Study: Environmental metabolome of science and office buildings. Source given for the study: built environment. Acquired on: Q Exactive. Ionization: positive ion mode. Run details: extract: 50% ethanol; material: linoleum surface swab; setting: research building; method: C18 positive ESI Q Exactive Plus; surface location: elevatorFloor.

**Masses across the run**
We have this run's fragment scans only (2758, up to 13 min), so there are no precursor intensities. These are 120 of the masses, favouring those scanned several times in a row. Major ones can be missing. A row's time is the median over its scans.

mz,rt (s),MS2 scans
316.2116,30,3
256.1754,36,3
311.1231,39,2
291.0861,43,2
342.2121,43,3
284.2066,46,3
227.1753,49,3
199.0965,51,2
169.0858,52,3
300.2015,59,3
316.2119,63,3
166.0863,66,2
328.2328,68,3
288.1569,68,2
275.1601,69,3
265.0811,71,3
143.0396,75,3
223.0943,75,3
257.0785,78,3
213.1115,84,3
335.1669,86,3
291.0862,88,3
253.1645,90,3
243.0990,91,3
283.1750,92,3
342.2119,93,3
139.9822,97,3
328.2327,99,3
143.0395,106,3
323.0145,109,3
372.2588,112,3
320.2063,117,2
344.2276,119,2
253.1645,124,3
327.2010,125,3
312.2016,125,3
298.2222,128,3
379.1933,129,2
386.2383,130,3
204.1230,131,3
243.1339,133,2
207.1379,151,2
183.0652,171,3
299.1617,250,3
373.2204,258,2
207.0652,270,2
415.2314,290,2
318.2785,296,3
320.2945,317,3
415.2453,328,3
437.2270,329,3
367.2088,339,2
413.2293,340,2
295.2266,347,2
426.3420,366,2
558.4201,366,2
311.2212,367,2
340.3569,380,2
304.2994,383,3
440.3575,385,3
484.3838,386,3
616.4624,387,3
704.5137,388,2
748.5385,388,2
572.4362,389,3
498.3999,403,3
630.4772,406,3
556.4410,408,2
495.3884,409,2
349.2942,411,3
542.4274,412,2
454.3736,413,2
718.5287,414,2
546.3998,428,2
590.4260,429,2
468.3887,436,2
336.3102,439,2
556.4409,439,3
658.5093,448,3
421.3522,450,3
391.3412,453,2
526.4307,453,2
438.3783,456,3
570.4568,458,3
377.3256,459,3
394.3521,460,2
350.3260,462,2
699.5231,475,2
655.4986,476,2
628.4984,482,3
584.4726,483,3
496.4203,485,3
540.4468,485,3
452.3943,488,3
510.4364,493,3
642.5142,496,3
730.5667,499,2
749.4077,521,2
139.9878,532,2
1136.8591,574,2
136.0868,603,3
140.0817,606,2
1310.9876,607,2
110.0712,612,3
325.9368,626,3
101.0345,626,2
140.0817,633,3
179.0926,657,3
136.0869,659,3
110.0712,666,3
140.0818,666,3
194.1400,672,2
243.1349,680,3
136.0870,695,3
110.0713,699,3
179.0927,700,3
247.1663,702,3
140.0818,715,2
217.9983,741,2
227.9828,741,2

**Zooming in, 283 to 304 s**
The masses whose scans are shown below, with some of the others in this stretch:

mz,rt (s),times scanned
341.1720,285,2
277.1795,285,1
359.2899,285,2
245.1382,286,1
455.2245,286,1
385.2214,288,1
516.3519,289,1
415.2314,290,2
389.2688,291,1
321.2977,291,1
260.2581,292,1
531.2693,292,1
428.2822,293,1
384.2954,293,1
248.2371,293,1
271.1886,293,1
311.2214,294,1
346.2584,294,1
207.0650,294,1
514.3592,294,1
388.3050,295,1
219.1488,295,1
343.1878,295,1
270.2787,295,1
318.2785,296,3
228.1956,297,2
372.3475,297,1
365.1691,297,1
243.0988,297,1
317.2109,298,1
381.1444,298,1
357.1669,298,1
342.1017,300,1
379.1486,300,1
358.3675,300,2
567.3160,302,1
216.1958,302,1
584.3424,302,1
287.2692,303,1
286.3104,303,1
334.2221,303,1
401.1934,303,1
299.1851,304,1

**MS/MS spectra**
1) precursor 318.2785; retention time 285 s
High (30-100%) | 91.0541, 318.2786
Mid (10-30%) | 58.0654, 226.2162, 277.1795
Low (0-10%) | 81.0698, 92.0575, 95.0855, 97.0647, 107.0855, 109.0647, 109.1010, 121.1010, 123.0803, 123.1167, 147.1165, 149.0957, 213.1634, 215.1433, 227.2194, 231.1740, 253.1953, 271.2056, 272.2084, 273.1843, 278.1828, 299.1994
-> Fragments: 231.1740 C16H23O+, 226.2162 C14H28NO+, 91.0541 C7H7+, 58.0654 C3H8N+. C21H36NO+; most likely C21H36NO as [M]+. No structure assigned. Class: Benzene and substituted derivatives.
Ranked candidates for C21H36NO [M]+:
  CC(=O)CCCCCCCCCC[N+](C)(C)Cc1ccccc1 (in silico) (0.23)
  something else (0.77)

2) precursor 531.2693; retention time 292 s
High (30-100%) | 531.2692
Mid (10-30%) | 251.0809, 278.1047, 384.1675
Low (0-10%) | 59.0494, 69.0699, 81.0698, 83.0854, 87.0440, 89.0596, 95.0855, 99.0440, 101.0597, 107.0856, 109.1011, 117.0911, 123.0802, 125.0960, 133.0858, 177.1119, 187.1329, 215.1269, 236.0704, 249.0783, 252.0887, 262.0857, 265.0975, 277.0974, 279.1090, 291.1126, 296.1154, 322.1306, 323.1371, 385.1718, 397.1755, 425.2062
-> Assigned product ions: 397.1755 C22H25N2O5+, 291.1126 C18H15N2O2+, 251.0809 C15H11N2O2+. Tentatively O=C1c2ccccc2C(=O)c2c(NCCCOCCOCCO)ccc(NCCCOCCOCCO)c21 (C28H38N2O8, [M+H]+). Class: Anthracenes.
Ranked candidates for C28H38N2O8 [M+H]+:
  O=C1c2ccccc2C(=O)c2c(NCCCOCCOCCO)ccc(NCCCOCCOCCO)c21 (0.59)
  COCCOCCOCCNc1ccc(NCCOCCOCCOC)c2c1C(=O)c1ccccc1C2=O (0.05)
  something else (0.36)

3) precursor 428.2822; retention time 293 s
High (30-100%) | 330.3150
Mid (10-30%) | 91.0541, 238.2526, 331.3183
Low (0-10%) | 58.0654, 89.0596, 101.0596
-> Formula candidates: C23H42NO4S+, score 0.89. Top candidate: [M+H]+ of C23H41NO4S. If C23H42NO4S+: peaks explained: 330.3150 C23H40N+, 238.2526 C16H32N+, 91.0541 C7H7+. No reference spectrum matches.

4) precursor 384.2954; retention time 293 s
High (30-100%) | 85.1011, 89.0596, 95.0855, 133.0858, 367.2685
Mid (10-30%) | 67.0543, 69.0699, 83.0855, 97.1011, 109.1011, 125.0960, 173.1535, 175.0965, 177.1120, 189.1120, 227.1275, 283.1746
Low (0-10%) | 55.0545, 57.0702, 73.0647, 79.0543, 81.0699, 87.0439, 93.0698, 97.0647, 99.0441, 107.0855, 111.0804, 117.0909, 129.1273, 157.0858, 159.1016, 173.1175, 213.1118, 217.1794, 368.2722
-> Peaks explained: 367.2685 C18H39O7+, 95.0855 C7H11+, 89.0596 C4H9O2+, 85.1011 C6H13+. C18H42NO7+; most likely C18H38O7 as [M+NH4]+. No structure assigned. Class: Organooxygen compounds.
Ranked candidates for C18H38O7 [M+NH4]+:
  CCC(C)CCOCCOCCOCCOCCOCCOCCO (0.14)
  CCCCCCOCCOCCOCCOCCOCCOCCO (0.05)
  CC(C)CCCOCCOCCOCCOCCOCCOCCO (in silico) (0.03)
  something else (0.78)

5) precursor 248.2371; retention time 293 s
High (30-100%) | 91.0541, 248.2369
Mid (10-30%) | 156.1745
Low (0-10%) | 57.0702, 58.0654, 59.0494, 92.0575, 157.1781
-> Peaks explained: 156.1745 C10H22N+, 91.0541 C7H7+, 58.0654 C3H8N+. Composition C17H30N+; not identified further. Class: Benzene and substituted derivatives.

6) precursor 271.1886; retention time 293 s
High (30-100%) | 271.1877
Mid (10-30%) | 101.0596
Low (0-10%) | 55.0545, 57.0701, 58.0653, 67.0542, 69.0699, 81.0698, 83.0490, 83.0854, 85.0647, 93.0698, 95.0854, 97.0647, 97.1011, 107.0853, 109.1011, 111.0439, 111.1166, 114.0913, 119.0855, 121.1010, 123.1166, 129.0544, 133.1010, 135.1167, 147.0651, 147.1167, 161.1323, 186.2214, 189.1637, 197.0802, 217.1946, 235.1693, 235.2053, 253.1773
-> Mass differences fit H2O to 253.1773. C13H28NaO4+; most likely C13H28O4 as [M+Na]+. No structure assigned. Another ion of the same compound would help confirm this.

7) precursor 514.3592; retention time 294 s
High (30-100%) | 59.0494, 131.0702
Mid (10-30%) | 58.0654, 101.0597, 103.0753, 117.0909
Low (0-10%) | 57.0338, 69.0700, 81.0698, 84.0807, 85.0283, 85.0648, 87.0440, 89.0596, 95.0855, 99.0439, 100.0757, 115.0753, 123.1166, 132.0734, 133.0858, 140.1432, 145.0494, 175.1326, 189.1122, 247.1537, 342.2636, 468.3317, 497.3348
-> Composition C24H52NO10+; not identified further.

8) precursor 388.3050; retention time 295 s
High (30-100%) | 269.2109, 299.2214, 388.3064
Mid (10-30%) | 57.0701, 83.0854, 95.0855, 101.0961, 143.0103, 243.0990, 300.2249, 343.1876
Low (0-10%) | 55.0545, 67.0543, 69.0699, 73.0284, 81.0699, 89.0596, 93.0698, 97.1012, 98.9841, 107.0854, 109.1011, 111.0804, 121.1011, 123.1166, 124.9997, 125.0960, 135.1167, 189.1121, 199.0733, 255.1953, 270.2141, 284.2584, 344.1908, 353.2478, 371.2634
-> Low-mass fragments fit 101.0961 C6H13O+, 95.0855 C7H11+, 83.0854 C6H11+, 57.0701 C4H9+, 55.0545 C4H7+. Formula candidates: C21H42NO5+, score 0.22. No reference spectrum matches.

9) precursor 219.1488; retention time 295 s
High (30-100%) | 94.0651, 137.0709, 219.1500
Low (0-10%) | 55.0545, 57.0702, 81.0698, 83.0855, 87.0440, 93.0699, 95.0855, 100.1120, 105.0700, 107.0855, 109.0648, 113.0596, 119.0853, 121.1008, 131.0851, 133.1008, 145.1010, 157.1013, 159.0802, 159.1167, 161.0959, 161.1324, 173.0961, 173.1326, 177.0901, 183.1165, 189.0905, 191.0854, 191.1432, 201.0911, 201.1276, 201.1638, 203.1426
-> Assigned ions: 137.0709 C7H9N2O+, 94.0651 C6H8N+, 83.0855 C6H11+. [M+H]+ of C13H18N2O, probably 1-cyclohexyl-3-phenylurea, O=C(Nc1ccccc1)NC1CCCCC1. Class: Benzene and substituted derivatives.
Ranked candidates for C13H18N2O [M+H]+:
  1-cyclohexyl-3-phenylurea, O=C(Nc1ccccc1)NC1CCCCC1 (0.76)
  something else (0.24)

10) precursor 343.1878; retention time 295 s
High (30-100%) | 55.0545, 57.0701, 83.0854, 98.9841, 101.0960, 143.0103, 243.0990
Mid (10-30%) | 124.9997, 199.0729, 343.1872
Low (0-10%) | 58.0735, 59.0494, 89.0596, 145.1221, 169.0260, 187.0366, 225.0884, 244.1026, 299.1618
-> Fragment formulas: 243.0990 C8H20O6P+, 143.0103 C2H8O5P+, 57.0701 C4H9+. C14H32O7P+; most likely C14H31O7P as [M+H]+. No structure assigned. Class: Organic phosphoric acids and derivatives.

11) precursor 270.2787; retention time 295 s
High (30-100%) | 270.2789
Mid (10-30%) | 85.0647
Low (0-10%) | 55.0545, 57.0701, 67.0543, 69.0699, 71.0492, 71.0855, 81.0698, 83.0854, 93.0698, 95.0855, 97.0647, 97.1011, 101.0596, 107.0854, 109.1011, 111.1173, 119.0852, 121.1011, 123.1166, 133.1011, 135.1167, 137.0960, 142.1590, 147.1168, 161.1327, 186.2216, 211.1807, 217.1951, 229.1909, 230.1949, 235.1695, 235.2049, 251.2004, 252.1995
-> Peaks explained: 186.2216 C12H28N+, 85.0647 C5H9O+. Ion formula probably C17H36NO+. Possibly formed in the source.

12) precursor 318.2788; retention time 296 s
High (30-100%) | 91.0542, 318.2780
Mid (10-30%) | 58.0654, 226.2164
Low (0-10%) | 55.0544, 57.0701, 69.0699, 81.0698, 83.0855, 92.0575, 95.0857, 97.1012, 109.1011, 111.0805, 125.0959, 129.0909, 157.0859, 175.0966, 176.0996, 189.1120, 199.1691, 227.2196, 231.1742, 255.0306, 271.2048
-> Fragment formulas: 226.2164 C14H28NO+, 91.0542 C7H7+. C21H36NO+; most likely C21H36NO as [M]+. No structure assigned. Class: Benzene and substituted derivatives.
Ranked candidates for C21H36NO [M]+:
  CC(=O)CCCCCCCCCC[N+](C)(C)Cc1ccccc1 (in silico) (0.23)
  something else (0.77)

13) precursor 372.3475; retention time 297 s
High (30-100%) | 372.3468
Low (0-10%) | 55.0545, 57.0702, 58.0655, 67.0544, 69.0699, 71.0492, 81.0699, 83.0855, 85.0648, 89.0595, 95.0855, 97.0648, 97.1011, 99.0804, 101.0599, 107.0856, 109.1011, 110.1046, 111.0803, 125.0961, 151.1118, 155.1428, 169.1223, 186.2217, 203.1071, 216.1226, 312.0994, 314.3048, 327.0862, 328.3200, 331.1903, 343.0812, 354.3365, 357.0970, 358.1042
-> Peaks explained: 186.2217 C12H28N+, 97.0648 C6H9O+, 85.0648 C5H9O+. Ion formula probably C22H46NO3+.

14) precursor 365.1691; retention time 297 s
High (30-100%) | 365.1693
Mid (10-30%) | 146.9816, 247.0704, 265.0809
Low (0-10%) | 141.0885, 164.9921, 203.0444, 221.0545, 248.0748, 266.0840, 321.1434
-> Elutes with scan 10, and the two masses fit one molecule, C14H31O7P, as [M+H]+ there and [M+Na]+ here. Peaks explained: 321.1434 C12H27NaO6P+, 265.0809 C8H19NaO6P+, 247.0704 C8H17NaO5P+, 203.0444 C6H13NaO4P+, 164.9921 C2H7NaO5P+, 146.9816 C2H5NaO4P+. [M+Na]+ of C14H31O7P, probably bis(2-butoxyethyl) 2-hydroxyethyl phosphate, CCCCOCCOP(=O)(OCCO)OCCOCCCC. Class: Organic phosphoric acids and derivatives.
Ranked candidates for C14H31O7P [M+Na]+:
  bis(2-butoxyethyl) 2-hydroxyethyl phosphate, CCCCOCCOP(=O)(OCCO)OCCOCCCC (0.74)
  something else (0.26)

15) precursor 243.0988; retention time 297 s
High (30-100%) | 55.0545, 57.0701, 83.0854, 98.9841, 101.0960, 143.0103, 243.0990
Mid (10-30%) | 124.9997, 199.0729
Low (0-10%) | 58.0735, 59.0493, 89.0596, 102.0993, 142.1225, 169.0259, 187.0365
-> Peaks explained: 98.9841 H4O4P+, 57.0701 C4H9+. Composition C8H20O6P+; not identified further. Class: Organic phosphoric acids and derivatives.

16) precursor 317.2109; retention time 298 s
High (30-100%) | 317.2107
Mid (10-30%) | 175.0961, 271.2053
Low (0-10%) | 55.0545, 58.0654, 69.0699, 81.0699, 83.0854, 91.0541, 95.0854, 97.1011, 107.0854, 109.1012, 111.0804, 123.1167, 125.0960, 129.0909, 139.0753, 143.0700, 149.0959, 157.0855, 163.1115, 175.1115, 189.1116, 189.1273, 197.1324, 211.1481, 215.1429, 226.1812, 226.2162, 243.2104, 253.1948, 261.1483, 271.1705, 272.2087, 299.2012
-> Mass differences fit H2O to 299.2012, CH2O2 to 271.2053, CH2O2 + H2O to 253.1948, C2H2O3 to 243.2104. Assigned product ions: 271.2053 C19H27O+, 253.1948 C19H25+, 215.1429 C15H19O+, 149.0959 C10H13O+, 91.0541 C7H7+, 83.0854 C6H11+. Ion formula probably C20H29O3+.

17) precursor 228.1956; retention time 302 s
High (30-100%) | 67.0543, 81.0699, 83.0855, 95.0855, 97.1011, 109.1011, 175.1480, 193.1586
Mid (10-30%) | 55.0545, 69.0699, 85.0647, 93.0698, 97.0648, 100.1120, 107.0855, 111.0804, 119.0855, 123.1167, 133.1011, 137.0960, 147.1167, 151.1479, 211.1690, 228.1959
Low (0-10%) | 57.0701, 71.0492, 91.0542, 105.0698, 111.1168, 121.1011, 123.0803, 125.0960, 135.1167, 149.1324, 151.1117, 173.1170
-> Peaks explained: 193.1586 C13H21O+, 175.1480 C13H19+, 109.1011 C8H13+, 95.0855 C7H11+, 83.0855 C6H11+, 81.0699 C6H9+. Composition C13H26NO2+; not identified further. Class: Fatty Acyls.

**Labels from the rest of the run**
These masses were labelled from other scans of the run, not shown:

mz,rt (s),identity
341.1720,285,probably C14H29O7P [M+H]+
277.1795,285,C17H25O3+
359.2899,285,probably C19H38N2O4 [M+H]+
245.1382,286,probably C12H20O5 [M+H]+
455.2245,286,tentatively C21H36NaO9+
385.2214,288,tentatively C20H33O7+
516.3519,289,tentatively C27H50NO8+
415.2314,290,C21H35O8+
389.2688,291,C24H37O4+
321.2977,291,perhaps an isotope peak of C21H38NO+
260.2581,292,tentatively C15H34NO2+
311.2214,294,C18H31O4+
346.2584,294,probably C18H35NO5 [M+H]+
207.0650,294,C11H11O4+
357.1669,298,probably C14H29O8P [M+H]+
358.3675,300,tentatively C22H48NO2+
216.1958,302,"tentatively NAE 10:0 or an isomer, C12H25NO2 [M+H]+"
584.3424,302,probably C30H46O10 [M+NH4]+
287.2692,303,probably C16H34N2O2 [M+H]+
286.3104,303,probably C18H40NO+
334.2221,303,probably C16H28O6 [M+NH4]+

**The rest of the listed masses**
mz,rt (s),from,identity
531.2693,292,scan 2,"tentatively O=C1c2ccccc2C(=O)c2c(NCCCOCCOCCO)ccc(NCCCOCCOCCO)c21, C28H38N2O8 [M+H]+"
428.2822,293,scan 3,not assigned
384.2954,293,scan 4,probably C18H38O7 [M+NH4]+
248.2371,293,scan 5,C17H30N+
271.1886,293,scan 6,probably C13H28O4 [M+Na]+
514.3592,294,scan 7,C24H52NO10+
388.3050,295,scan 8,not assigned
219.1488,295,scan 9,"likely 1-cyclohexyl-3-phenylurea, C13H18N2O [M+H]+"
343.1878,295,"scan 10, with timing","probably [M+H]+ of the molecule that gives 365.1691 (likely bis(2-butoxyethyl) 2-hydroxyethyl phosphate), usually a lab contaminant"
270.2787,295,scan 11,tentatively C17H36NO+
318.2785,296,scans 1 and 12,probably C21H36NO [M]+
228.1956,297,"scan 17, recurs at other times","C13H26NO2+ (perhaps background, or a peak's tail)"
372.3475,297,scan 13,tentatively C22H46NO3+
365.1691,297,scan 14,"likely bis(2-butoxyethyl) 2-hydroxyethyl phosphate, C14H31O7P [M+Na]+, usually a lab contaminant"
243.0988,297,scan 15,C8H20O6P+
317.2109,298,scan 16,tentatively C20H29O3+
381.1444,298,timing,"probably [M+K]+ of the molecule that gives 365.1691 (likely bis(2-butoxyethyl) 2-hydroxyethyl phosphate), usually a lab contaminant"
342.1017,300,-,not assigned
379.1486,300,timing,probably [M+Na]+ of the molecule that gives 357.1669 (C14H29O8P)
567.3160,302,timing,probably [M+H]+ of the molecule that gives 584.3424 (C30H46O10)
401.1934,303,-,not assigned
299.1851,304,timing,probably [M+H-H2O]+ of the molecule that gives 334.2221 (C16H28O6)

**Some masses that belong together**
- At 297 s, 3 masses probably come from one molecule, likely bis(2-butoxyethyl) 2-hydroxyethyl phosphate (C14H31O7P), usually a lab contaminant: 365.1691 [M+Na]+, 343.1878 [M+H]+ and 381.1444 [M+K]+.
- At 298 s, 2 masses probably come from one molecule, C14H29O8P: 357.1669 [M+H]+ and 379.1486 [M+Na]+.
- At 302 s, 2 masses probably come from one molecule, C30H46O10: 584.3424 [M+NH4]+ and 567.3160 [M+H]+.
- At 303 s, 2 masses probably come from one molecule, C16H28O6: 334.2221 [M+NH4]+ and 299.1851 [M+H-H2O]+.